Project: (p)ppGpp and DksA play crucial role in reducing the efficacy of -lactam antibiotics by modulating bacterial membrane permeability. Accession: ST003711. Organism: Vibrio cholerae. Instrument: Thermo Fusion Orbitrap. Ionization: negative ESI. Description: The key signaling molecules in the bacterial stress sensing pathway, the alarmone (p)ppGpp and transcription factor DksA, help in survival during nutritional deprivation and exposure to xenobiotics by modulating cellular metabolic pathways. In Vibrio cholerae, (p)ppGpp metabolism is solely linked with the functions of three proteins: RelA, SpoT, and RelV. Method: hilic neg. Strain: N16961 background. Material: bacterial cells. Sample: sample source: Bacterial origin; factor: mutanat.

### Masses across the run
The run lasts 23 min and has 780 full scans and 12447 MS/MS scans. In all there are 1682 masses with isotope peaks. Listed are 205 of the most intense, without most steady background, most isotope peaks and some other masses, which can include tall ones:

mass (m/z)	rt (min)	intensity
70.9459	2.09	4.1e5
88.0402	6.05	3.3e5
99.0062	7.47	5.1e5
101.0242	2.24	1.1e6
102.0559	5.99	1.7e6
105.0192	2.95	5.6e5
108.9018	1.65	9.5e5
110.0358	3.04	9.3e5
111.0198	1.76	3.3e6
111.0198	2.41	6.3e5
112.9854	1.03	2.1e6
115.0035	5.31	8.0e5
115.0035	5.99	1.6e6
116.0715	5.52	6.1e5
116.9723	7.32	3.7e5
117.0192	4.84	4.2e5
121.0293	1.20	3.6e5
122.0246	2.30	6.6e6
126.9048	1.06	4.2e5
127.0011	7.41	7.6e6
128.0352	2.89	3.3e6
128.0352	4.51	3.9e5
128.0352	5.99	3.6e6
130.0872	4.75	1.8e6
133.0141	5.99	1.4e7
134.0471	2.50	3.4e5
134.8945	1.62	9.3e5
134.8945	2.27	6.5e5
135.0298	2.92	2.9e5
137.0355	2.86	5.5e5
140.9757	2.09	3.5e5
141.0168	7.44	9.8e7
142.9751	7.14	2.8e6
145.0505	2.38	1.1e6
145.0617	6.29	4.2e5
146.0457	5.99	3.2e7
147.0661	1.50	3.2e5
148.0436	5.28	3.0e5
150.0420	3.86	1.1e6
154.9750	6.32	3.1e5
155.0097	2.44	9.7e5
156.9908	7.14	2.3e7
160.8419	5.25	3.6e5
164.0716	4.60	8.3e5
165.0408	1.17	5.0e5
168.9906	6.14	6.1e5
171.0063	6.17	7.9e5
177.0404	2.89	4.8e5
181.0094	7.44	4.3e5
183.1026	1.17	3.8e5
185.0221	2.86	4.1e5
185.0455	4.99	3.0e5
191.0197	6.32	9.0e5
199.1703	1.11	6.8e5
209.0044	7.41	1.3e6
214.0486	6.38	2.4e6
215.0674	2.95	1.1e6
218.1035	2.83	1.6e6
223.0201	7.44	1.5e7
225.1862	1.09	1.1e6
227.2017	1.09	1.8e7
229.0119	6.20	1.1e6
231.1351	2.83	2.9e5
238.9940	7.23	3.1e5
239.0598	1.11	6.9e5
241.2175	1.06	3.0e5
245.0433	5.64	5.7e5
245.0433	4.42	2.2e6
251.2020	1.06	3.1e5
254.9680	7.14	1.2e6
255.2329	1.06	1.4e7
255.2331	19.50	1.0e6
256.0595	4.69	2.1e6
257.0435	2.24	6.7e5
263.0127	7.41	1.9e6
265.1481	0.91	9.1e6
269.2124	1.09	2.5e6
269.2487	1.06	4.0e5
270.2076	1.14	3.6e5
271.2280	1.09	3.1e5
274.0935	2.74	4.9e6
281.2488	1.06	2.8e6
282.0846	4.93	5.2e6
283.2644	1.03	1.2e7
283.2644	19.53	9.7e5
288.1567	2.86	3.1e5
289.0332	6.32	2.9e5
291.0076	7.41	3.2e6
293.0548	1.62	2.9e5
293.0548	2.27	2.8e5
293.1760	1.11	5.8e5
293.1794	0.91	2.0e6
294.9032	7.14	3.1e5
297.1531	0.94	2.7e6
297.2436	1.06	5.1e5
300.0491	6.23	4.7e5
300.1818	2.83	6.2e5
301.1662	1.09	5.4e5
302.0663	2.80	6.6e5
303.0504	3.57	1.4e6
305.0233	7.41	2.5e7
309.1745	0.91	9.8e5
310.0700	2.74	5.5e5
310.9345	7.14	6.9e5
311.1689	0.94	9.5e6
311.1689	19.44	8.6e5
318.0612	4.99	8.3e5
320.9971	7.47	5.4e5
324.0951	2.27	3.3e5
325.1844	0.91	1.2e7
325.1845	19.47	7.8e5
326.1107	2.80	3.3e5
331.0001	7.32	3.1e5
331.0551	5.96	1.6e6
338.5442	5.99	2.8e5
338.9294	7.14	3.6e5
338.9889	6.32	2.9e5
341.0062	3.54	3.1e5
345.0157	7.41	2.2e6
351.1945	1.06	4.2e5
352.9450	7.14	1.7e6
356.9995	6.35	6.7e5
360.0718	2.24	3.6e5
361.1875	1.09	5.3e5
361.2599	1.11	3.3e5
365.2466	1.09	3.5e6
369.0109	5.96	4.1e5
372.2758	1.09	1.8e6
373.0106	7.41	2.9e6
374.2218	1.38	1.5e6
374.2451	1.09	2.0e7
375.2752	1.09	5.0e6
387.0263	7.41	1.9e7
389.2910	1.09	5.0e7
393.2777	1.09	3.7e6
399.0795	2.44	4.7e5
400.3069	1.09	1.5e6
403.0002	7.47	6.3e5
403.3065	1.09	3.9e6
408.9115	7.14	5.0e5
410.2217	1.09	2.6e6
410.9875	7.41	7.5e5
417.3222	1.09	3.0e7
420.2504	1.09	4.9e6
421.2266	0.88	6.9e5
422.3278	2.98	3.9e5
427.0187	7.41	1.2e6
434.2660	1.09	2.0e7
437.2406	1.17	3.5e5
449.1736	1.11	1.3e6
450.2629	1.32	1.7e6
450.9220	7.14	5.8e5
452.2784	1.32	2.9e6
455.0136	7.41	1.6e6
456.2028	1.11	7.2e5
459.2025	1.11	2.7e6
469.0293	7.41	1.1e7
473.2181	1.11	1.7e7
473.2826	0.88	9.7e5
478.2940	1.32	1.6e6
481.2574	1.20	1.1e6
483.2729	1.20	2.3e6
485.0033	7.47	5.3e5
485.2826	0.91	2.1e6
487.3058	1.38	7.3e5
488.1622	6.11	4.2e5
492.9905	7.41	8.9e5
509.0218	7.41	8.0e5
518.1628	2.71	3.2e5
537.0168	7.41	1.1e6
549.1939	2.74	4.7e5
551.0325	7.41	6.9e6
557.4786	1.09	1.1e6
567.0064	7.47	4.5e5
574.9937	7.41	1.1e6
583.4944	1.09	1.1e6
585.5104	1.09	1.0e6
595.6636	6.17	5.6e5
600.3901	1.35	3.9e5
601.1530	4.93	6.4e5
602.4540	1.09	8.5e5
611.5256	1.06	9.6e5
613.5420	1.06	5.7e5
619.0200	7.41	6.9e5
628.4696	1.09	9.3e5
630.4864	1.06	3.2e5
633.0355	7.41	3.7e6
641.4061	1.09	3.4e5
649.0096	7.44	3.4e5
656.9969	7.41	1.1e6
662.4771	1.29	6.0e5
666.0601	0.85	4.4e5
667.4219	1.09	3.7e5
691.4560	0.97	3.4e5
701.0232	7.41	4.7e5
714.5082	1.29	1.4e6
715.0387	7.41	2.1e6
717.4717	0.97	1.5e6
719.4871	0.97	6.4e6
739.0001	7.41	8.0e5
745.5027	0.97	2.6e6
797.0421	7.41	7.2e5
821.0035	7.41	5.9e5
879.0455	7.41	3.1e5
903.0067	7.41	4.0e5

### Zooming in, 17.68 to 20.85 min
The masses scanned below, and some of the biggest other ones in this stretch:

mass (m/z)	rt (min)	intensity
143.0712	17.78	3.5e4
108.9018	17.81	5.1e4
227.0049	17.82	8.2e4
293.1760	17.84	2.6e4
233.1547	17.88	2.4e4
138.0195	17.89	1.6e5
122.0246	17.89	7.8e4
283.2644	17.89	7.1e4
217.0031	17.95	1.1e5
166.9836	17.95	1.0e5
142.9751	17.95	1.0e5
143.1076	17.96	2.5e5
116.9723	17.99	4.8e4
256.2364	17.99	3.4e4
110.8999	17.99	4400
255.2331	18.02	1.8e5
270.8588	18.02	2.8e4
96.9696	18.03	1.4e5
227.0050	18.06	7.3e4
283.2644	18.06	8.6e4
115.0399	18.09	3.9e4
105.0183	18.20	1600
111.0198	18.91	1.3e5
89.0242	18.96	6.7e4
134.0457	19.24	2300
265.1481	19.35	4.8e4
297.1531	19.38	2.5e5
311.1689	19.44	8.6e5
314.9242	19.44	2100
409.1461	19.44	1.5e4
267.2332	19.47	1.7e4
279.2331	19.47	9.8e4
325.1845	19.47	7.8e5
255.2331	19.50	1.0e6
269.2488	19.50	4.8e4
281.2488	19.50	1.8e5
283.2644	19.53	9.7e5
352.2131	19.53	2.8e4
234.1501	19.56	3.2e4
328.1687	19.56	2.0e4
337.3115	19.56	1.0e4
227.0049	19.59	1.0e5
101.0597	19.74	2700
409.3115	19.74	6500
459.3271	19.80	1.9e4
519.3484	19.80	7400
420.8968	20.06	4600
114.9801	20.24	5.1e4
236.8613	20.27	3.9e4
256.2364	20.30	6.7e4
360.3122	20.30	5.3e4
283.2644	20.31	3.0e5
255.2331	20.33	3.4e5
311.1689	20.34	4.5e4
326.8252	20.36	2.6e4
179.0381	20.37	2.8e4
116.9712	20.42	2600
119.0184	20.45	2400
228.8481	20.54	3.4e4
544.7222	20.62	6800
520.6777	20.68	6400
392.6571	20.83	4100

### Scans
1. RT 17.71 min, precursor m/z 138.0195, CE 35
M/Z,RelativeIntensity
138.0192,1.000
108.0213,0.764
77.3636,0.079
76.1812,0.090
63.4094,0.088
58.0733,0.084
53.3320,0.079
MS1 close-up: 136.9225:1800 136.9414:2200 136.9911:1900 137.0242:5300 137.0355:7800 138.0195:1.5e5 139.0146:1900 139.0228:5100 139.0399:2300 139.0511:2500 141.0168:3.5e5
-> C6H4NO3-; most likely C6H5NO3 as [M-H]-. No structure assigned.

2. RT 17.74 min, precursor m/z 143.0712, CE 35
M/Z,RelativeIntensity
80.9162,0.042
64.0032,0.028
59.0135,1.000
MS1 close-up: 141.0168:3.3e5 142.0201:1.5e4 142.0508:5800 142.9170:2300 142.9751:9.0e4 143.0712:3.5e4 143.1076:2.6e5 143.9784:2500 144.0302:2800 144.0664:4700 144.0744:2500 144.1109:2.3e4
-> C7H11O3-; most likely C7H12O3 as [M-H]-. No structure assigned. (p = 0.80) The spectrum may be mixed.
Annotated peaks: 59.0135: C2H3O2- loss of C5H8O

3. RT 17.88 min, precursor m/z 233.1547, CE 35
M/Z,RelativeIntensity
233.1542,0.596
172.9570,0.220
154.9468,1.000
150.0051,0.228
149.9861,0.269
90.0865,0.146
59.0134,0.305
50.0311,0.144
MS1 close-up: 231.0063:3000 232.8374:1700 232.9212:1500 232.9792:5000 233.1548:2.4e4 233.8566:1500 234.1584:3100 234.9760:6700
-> Tentative composition C15H21O2-. A better scan would help confirm this. Some main peaks are unassigned, so the spectrum may be mixed.

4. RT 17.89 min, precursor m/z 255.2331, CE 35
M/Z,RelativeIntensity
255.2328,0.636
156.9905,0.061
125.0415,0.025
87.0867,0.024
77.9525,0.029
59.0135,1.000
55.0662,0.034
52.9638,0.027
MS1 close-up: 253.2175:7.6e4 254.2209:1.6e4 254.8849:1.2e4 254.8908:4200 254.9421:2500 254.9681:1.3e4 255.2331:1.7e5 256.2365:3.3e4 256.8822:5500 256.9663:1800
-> C16H31O2-; most likely C16H32O2 as [M-H]-. No structure assigned. (p = 0.82).
Annotated peaks: 59.0135: C2H3O2-; 255.2328: C16H31O2- precursor
Ranked candidates for C16H32O2 [M-H]-: Tetradecyl acetate, CCCCCCCCCCCCCCOC(C)=O (19%); tetradecan-2-yl acetate, CCCCCCCCCCCCC(C)OC(C)=O (3%); other (78%)

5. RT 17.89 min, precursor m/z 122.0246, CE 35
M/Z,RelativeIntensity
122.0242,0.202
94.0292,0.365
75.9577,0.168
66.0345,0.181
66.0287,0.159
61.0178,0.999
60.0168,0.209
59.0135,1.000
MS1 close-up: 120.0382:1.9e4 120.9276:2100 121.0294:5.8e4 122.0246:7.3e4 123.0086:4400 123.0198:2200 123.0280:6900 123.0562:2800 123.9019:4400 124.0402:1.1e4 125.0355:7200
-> C6H4NO2-; most likely C6H5NO2 as [M-H]-. No structure assigned.

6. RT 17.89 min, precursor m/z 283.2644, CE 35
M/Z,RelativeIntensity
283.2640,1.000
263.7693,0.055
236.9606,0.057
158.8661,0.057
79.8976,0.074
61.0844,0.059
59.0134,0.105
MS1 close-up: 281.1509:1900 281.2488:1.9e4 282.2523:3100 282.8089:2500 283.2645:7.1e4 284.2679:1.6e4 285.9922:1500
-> Tentative composition C18H35O2-.

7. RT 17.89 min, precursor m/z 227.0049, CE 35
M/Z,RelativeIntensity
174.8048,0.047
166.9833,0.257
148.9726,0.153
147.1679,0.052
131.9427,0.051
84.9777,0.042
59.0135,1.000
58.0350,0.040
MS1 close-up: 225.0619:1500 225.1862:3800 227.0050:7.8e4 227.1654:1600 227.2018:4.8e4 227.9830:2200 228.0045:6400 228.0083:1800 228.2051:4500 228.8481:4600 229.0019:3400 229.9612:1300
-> Precursor loses C2H4O2 to 166.9833.

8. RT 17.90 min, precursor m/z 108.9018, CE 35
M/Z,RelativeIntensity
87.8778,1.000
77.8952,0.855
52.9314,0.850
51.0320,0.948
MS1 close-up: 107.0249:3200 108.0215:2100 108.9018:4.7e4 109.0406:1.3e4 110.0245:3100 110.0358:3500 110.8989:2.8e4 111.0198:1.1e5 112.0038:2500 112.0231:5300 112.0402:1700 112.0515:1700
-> Reads as inorganic or metal-containing ion. (p = 0.65)

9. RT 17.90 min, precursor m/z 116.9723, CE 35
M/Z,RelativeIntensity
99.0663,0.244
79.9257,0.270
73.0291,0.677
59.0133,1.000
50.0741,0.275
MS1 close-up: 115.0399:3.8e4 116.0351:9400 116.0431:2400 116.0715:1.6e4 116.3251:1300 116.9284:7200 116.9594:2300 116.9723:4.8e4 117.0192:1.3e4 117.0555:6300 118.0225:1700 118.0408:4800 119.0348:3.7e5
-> Unassigned.

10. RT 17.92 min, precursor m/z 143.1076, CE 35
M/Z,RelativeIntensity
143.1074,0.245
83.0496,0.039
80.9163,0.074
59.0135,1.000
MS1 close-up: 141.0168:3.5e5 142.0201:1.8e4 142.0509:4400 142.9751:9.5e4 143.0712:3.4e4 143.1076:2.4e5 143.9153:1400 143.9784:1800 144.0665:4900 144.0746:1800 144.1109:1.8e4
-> C8H15O2-; most likely C8H16O2 as [M-H]-. No structure assigned. (p = 0.75).
Annotated peaks: 59.0135: C2H3O2- loss of C6H12; 143.1074: C8H15O2- precursor
Ranked candidates for C8H16O2 [M-H]-: Hexyl acetate, CCCCCCOC(C)=O (15%); Methyl heptanoate, CCCCCCC(=O)OC (11%); 3,3-dimethylhexanoic acid, CCCC(C)(C)CC(=O)O (6%); Isopropyl isovalerate, CC(C)CC(=O)OC(C)C (5%); octanoate, CCCCCCCC(=O)O (5%); other (58%)

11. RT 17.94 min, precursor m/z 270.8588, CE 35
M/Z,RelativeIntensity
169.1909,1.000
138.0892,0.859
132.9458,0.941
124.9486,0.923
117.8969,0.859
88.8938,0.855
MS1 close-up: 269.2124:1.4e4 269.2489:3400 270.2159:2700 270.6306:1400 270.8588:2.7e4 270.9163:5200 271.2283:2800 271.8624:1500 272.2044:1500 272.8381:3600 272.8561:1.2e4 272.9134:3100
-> Reads as inorganic or metal-containing ion. (p = 0.65)

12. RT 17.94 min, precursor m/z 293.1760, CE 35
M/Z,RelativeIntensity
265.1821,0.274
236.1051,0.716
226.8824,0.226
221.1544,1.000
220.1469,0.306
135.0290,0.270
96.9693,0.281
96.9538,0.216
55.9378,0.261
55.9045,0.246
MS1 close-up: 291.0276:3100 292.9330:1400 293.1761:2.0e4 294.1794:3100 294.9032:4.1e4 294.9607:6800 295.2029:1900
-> Composition C17H25O4-; not identified further.

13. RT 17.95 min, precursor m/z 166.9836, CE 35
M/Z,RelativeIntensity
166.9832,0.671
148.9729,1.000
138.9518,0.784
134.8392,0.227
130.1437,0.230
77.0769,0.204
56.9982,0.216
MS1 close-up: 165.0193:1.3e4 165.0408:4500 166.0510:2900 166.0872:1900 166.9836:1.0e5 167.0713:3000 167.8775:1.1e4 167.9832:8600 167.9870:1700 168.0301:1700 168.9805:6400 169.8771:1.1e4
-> Reads as inorganic or metal-containing ion. A better scan would help confirm this. (p = 0.78)

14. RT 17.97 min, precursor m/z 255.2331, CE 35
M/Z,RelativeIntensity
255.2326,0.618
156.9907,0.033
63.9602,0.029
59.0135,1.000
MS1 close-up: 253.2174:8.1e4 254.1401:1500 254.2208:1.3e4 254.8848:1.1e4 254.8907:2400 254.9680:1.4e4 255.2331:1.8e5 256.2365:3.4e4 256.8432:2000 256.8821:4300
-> C16H31O2-; most likely C16H32O2 as [M-H]-. No structure assigned. (p = 0.77).
Annotated peaks: 59.0135: C2H3O2-; 255.2326: C16H31O2- precursor
Ranked candidates for C16H32O2 [M-H]-: Tetradecyl acetate, CCCCCCCCCCCCCCOC(C)=O (25%); tetradecan-2-yl acetate, CCCCCCCCCCCCC(C)OC(C)=O (5%); tetradecan-7-yl acetate, CCCCCCCC(CCCCCC)OC(C)=O (5%); tetradecan-6-yl acetate, CCCCCCCCC(CCCCC)OC(C)=O (3%); other (62%)

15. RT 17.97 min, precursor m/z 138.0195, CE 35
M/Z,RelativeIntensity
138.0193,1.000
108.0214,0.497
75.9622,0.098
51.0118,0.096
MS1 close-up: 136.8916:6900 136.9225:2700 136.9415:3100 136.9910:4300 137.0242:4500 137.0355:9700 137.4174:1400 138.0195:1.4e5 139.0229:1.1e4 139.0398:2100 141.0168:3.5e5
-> C6H4NO3-; most likely C6H5NO3 as [M-H]-. No structure assigned.

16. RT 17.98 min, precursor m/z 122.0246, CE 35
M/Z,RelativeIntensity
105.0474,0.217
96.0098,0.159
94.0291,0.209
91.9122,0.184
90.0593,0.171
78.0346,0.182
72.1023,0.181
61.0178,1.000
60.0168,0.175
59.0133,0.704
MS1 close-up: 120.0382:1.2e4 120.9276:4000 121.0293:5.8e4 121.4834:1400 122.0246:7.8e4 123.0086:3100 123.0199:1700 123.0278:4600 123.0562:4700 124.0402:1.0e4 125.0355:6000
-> C6H4NO2-; most likely C6H5NO2 as [M-H]-. No structure assigned.

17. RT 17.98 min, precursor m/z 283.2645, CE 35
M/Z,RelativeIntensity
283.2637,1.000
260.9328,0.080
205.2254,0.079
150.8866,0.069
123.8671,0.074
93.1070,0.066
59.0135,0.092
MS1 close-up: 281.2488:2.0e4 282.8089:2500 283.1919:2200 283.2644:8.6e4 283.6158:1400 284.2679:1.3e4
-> Composition C18H35O2-; not identified further.

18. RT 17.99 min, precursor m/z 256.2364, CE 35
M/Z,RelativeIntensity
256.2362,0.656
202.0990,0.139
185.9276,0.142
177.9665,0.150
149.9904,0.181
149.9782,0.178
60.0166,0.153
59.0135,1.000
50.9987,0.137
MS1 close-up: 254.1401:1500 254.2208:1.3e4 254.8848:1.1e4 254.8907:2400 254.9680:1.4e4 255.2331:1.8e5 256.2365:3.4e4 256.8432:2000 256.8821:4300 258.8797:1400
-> Composition C16H31O2-; not identified further. The selected precursor is its M+1 isotope peak.

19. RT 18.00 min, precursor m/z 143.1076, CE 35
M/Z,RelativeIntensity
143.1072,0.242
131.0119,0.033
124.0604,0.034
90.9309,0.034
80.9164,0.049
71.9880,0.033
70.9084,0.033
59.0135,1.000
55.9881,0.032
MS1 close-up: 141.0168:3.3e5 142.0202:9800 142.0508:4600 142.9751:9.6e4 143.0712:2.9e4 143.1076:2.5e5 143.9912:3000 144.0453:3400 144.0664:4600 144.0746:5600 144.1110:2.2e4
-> C8H15O2-; most likely C8H16O2 as [M-H]-. No structure assigned. A better scan would help confirm this. (p = 0.81).
Annotated peaks: 59.0135: C2H3O2- loss of C6H12; 143.1072: C8H15O2- precursor
Ranked candidates for C8H16O2 [M-H]-: Hexyl acetate, CCCCCCOC(C)=O (22%); other (78%)

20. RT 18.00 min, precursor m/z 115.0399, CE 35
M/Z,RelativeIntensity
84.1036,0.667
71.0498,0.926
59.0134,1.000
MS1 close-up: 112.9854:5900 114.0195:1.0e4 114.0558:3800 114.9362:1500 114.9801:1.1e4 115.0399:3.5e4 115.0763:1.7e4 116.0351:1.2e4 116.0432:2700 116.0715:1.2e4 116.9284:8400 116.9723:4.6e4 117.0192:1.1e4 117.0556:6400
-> Tentative composition C5H7O3-. (p = 0.89).
Annotated peaks: 59.0134: C2H3O2- loss of C3H4O; 71.0498: C4H7O- loss of CO2

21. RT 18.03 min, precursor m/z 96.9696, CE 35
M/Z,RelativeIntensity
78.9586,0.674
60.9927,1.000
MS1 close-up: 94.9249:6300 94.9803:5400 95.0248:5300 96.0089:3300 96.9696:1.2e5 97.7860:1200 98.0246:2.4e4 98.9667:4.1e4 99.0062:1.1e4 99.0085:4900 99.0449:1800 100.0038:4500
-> CH2ClO3-; most likely CH3ClO3 as [M-H]-. No structure assigned. A better scan would help confirm this. (p = 0.79).
Annotated peaks: 60.9927: CHO3- loss of HCl; 78.9586: CClO2- loss of H2O
Ranked candidates: chloromethanetriol, OC(O)(O)Cl as [M-H]- (23%); Carbonic acid, O=C(O)O as [M+Cl]- (9%); other (68%)

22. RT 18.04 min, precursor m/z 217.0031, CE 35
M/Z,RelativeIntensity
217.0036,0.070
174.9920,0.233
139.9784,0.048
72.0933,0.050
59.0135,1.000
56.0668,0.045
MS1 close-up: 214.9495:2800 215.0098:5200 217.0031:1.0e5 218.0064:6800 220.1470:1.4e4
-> Precursor loses C2H2O to 174.9920.

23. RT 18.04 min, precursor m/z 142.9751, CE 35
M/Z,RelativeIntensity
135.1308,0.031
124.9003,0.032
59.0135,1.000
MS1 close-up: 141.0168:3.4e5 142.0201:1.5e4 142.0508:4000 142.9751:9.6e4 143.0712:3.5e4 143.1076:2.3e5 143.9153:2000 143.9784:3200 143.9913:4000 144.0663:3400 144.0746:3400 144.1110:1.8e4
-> Tentative composition C2H4ClO5-. This ion alone may not settle the call. (p = 0.72) The spectrum may be mixed.

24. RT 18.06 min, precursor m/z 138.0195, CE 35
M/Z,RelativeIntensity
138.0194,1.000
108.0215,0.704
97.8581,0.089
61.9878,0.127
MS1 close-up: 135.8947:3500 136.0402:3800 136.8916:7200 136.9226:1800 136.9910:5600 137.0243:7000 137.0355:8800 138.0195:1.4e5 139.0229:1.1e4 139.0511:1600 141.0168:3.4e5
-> Composition C6H4NO3-; not identified further.

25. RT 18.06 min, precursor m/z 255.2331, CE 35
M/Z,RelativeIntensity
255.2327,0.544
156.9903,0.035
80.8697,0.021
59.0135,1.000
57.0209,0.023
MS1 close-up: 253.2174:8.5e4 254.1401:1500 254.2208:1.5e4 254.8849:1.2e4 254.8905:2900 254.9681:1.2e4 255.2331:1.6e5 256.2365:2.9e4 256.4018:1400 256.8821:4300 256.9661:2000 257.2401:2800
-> C16H31O2-; most likely C16H32O2 as [M-H]-. No structure assigned. (p = 0.77).
Annotated peaks: 59.0135: C2H3O2-; 255.2327: C16H31O2- precursor
Ranked candidates for C16H32O2 [M-H]-: Tetradecyl acetate, CCCCCCCCCCCCCCOC(C)=O (25%); tetradecan-2-yl acetate, CCCCCCCCCCCCC(C)OC(C)=O (3%); other (72%)

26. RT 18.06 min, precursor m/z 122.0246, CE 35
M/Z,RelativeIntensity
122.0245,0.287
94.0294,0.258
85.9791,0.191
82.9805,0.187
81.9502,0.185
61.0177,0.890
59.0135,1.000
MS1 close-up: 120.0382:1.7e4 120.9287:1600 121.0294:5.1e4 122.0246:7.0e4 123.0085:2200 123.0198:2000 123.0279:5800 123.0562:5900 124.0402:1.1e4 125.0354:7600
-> C6H4NO2-; most likely C6H5NO2 as [M-H]-. No structure assigned.

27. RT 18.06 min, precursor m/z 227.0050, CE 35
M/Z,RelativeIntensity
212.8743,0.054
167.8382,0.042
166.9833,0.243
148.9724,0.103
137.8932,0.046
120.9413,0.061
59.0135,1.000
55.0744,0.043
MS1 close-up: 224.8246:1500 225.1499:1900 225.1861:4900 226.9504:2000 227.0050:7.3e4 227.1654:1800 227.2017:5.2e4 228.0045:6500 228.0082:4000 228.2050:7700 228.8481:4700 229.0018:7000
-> Ranked ion formulas (unconfirmed): C6H11O5S2-, score 0.43. Precursor loses C2H4O2 to 166.9833.

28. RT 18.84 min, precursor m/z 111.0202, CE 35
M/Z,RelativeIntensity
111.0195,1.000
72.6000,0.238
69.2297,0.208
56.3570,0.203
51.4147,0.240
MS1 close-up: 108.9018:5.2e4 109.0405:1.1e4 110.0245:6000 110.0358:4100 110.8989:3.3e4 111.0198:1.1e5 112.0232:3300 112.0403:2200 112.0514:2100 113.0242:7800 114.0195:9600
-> Tentative composition C4H3N2O2-. A better scan would help confirm this.

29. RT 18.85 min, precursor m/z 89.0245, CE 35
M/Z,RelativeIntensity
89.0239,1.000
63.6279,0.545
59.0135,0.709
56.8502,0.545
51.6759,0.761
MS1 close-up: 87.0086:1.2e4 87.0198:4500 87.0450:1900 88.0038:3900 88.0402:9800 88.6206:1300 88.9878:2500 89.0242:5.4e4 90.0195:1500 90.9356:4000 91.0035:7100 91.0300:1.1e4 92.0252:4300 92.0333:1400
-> Composition C3H5O3-; not identified further. May be an in-source fragment. Some main peaks are unassigned, so the spectrum may be mixed.

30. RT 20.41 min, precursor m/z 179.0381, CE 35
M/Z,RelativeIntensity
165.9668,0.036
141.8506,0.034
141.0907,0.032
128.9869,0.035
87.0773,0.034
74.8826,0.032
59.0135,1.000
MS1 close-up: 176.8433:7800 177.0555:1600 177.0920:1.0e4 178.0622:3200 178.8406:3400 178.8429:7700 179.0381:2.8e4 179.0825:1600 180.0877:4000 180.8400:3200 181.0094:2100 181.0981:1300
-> C6H11O4S-; most likely C6H12O4S as [M-H]-. No structure assigned. A better scan would help confirm this. (p = 0.83).
Annotated peaks: 59.0135: C2H3O2-

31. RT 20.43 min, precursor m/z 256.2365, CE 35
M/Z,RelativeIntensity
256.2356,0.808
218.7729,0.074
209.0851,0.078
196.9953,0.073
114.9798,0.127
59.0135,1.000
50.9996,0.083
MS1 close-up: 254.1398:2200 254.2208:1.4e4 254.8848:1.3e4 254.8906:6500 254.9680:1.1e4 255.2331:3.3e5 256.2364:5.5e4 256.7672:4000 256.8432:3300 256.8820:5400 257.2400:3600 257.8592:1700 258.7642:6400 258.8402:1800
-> Composition C16H31O2-; not identified further. The selected precursor is its M+1 isotope peak. (p = 0.94)

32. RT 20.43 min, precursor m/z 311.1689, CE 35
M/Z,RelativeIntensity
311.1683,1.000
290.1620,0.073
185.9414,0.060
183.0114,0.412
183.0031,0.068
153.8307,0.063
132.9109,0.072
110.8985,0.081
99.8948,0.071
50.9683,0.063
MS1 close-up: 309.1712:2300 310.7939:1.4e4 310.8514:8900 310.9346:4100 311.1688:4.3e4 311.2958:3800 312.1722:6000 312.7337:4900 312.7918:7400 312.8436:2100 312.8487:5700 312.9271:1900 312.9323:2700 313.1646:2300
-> [M-H]- of C17H28O3S; a weak lead is C11-LAS, CCCCCCC(CCCC)c1ccc(S(=O)(=O)O)cc1 or something close to it.

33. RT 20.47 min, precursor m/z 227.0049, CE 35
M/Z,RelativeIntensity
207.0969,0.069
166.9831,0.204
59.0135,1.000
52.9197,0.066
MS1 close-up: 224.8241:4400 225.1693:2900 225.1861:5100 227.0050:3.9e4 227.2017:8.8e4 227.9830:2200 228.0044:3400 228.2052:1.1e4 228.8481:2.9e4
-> Tentative composition C6H11O5S2-. A better scan would help confirm this. (p = 0.69) The spectrum may be mixed.
Annotated peaks: 59.0135: C2H3O2-; 166.9831: C4H7O3S2- loss of C2H4O2

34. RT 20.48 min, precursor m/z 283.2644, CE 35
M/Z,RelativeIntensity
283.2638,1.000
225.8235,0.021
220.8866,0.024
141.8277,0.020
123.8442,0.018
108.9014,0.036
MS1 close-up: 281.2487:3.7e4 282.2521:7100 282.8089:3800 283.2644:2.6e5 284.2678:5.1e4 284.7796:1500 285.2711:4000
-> Tentative composition C18H35O2-.

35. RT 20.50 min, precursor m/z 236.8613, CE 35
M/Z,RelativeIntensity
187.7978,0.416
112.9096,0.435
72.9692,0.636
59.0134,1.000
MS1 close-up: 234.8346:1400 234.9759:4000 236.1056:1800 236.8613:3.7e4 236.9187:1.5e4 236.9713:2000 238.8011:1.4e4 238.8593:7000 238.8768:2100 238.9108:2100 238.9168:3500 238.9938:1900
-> Reads as inorganic or metal-containing ion. (p = 0.65)

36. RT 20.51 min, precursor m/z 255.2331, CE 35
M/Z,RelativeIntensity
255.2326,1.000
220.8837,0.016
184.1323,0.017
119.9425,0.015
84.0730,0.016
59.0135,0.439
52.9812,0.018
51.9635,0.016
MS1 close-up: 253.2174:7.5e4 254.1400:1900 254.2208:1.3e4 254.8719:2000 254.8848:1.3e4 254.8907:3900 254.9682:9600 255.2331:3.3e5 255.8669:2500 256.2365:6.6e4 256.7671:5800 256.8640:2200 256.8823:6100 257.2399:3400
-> Tentative composition C16H31O2-. (p = 0.88).
Annotated peaks: 59.0135: C2H3O2-; 255.2326: C16H31O2- precursor
Ranked candidates for C16H32O2 [M-H]-: tetradecan-2-yl acetate, CCCCCCCCCCCCC(C)OC(C)=O (9%); Tetradecyl acetate, CCCCCCCCCCCCCCOC(C)=O (7%); tetradecan-6-yl acetate, CCCCCCCCC(CCCCC)OC(C)=O (5%); tetradecan-7-yl acetate, CCCCCCCC(CCCCCC)OC(C)=O (5%); other (74%)

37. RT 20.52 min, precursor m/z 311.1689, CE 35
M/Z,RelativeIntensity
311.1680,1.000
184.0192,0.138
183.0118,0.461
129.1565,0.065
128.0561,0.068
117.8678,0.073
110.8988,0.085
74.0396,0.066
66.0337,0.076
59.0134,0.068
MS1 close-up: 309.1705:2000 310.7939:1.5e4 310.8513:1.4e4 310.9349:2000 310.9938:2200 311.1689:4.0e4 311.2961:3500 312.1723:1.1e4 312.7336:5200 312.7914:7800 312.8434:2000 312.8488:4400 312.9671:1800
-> C17H27O3S-; most likely C17H28O3S as [M-H]-. No structure assigned. (p = 0.93). Class: Benzene and substituted derivatives. A better scan would help confirm this.
Annotated peaks: 59.0134: C2H3O2-; 183.0118: C8H7O3S-; 184.0192: C8H8O3S-•; 311.1680: C17H27O3S- precursor
Ranked candidates for C17H28O3S [M-H]-: 4-undecan-3-ylbenzenesulfonic acid, CCCCCCCCC(CC)c1ccc(S(=O)(=O)O)cc1 (12%); 4-undecan-6-ylbenzenesulfonic acid, CCCCCC(CCCCC)c1ccc(S(=O)(=O)O)cc1 (10%); C11-LAS, CCCCCCC(CCCC)c1ccc(S(=O)(=O)O)cc1 (6%); 4-undecan-2-ylbenzenesulfonic acid, CCCCCCCCCC(C)c1ccc(S(=O)(=O)O)cc1 (6%); other (66%)

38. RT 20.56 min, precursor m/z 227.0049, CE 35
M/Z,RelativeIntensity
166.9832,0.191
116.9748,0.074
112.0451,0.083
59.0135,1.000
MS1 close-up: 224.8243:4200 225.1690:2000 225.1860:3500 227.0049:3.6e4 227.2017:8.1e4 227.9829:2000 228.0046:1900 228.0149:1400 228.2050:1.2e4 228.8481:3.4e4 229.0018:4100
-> Tentative composition C6H11O5S2-. A better scan would help confirm this. (p = 0.69) The spectrum may be mixed.
Annotated peaks: 59.0135: C2H3O2-; 166.9832: C4H7O3S2- loss of C2H4O2

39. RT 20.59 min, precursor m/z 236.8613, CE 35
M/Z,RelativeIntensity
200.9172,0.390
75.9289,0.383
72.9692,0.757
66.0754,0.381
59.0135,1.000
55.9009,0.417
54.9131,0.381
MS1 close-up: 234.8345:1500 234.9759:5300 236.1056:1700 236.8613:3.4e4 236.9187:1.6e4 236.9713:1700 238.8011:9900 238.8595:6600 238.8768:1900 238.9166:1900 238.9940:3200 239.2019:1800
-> Reads as inorganic or metal-containing ion. (p = 0.65)

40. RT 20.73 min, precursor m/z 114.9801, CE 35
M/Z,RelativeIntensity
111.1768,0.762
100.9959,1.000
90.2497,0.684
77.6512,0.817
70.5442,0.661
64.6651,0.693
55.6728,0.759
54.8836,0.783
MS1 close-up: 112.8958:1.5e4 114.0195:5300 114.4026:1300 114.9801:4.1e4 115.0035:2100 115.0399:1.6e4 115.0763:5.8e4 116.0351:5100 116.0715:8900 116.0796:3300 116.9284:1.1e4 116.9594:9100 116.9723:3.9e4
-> Tentative composition CH4ClO4-. This ion alone may not settle the call. Some main peaks are unassigned, so the spectrum may be mixed. The spectrum may be mixed.

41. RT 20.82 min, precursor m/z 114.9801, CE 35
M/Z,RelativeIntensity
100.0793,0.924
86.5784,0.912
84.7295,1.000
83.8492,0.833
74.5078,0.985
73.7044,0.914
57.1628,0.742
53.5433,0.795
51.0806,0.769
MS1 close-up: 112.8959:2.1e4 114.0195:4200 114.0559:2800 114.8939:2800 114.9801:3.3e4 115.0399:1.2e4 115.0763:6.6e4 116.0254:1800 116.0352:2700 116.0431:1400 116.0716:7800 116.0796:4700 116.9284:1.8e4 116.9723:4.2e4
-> Tentative composition CH4ClO4-. This ion alone may not settle the call. Some main peaks are unassigned, so the spectrum may be mixed. The spectrum may be mixed.

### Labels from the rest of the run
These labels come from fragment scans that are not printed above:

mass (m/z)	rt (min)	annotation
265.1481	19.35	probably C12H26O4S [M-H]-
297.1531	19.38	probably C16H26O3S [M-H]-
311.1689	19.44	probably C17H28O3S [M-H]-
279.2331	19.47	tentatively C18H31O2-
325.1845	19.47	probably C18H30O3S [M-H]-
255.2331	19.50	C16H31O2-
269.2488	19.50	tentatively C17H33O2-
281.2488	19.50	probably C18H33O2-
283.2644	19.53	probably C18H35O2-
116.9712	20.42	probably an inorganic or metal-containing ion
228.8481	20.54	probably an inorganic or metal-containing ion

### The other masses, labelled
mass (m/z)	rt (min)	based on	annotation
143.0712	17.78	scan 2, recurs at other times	probably C7H12O3 [M-H]- (the spectrum may be mixed) (perhaps background, or a peak's tail)
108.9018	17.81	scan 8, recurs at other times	probably an inorganic or metal-containing ion (perhaps background, or a peak's tail)
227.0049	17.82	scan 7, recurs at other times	unknown (perhaps background, or a peak's tail)
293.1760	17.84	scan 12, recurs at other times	probably C17H25O4- (perhaps background, or a peak's tail)
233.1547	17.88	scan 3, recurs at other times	tentatively C15H21O2- (the spectrum may be mixed) (perhaps background, or a peak's tail)
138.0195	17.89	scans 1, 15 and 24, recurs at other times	probably C6H5NO3 [M-H]- (perhaps background, or a peak's tail)
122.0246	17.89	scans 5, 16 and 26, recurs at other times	probably C6H5NO2 [M-H]- (perhaps background, or a peak's tail)
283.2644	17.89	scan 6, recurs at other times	tentatively C18H35O2- (perhaps background, or a peak's tail)
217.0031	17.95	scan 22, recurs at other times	unknown (perhaps background, or a peak's tail)
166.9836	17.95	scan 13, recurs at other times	probably an inorganic or metal-containing ion (perhaps background, or a peak's tail)
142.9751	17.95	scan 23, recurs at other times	tentatively C2H4ClO5- (the spectrum may be mixed) (perhaps background, or a peak's tail)
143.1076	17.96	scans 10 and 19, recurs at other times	probably C8H16O2 [M-H]- (perhaps background, or a peak's tail)
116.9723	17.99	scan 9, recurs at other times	unknown (perhaps background, or a peak's tail)
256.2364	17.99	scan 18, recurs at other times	perhaps an isotope peak of C16H31O2- (perhaps background, or a peak's tail)
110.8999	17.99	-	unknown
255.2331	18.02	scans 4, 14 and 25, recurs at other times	probably C16H32O2 [M-H]- (perhaps background, or a peak's tail)
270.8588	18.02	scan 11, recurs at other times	probably an inorganic or metal-containing ion (perhaps background, or a peak's tail)
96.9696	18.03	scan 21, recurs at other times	probably CH3ClO3 [M-H]- (perhaps background, or a peak's tail)
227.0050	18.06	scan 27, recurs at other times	unknown (perhaps background, or a peak's tail)
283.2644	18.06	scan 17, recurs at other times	probably C18H35O2- (perhaps background, or a peak's tail)
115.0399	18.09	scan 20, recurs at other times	tentatively C5H7O3- (perhaps background, or a peak's tail)
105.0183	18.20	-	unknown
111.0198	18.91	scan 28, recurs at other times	tentatively C4H3N2O2- (perhaps background, or a peak's tail)
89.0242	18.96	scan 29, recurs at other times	probably C3H5O3- (the spectrum may be mixed) (perhaps background, or a peak's tail)
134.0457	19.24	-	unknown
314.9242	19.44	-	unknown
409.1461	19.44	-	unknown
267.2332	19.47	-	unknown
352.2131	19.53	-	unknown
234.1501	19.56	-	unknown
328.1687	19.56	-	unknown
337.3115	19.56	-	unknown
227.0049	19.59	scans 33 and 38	tentatively C6H11O5S2- (the spectrum may be mixed)
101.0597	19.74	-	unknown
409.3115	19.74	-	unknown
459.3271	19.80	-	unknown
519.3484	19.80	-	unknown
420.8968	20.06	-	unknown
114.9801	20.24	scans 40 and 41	tentatively CH4ClO4- (the spectrum may be mixed)
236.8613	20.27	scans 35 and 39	probably an inorganic or metal-containing ion
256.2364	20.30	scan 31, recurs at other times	perhaps an isotope peak of C16H31O2- (perhaps background, or a peak's tail)
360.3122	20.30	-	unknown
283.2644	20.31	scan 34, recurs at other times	tentatively C18H35O2- (perhaps background, or a peak's tail)
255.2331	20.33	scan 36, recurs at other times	tentatively C16H31O2- (perhaps background, or a peak's tail)
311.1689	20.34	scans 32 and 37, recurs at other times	tentatively C11-LAS or an isomer, C17H28O3S [M-H]-, usually a lab contaminant (perhaps background, or a peak's tail)
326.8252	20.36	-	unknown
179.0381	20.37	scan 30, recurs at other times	probably C6H12O4S [M-H]- (perhaps background, or a peak's tail)
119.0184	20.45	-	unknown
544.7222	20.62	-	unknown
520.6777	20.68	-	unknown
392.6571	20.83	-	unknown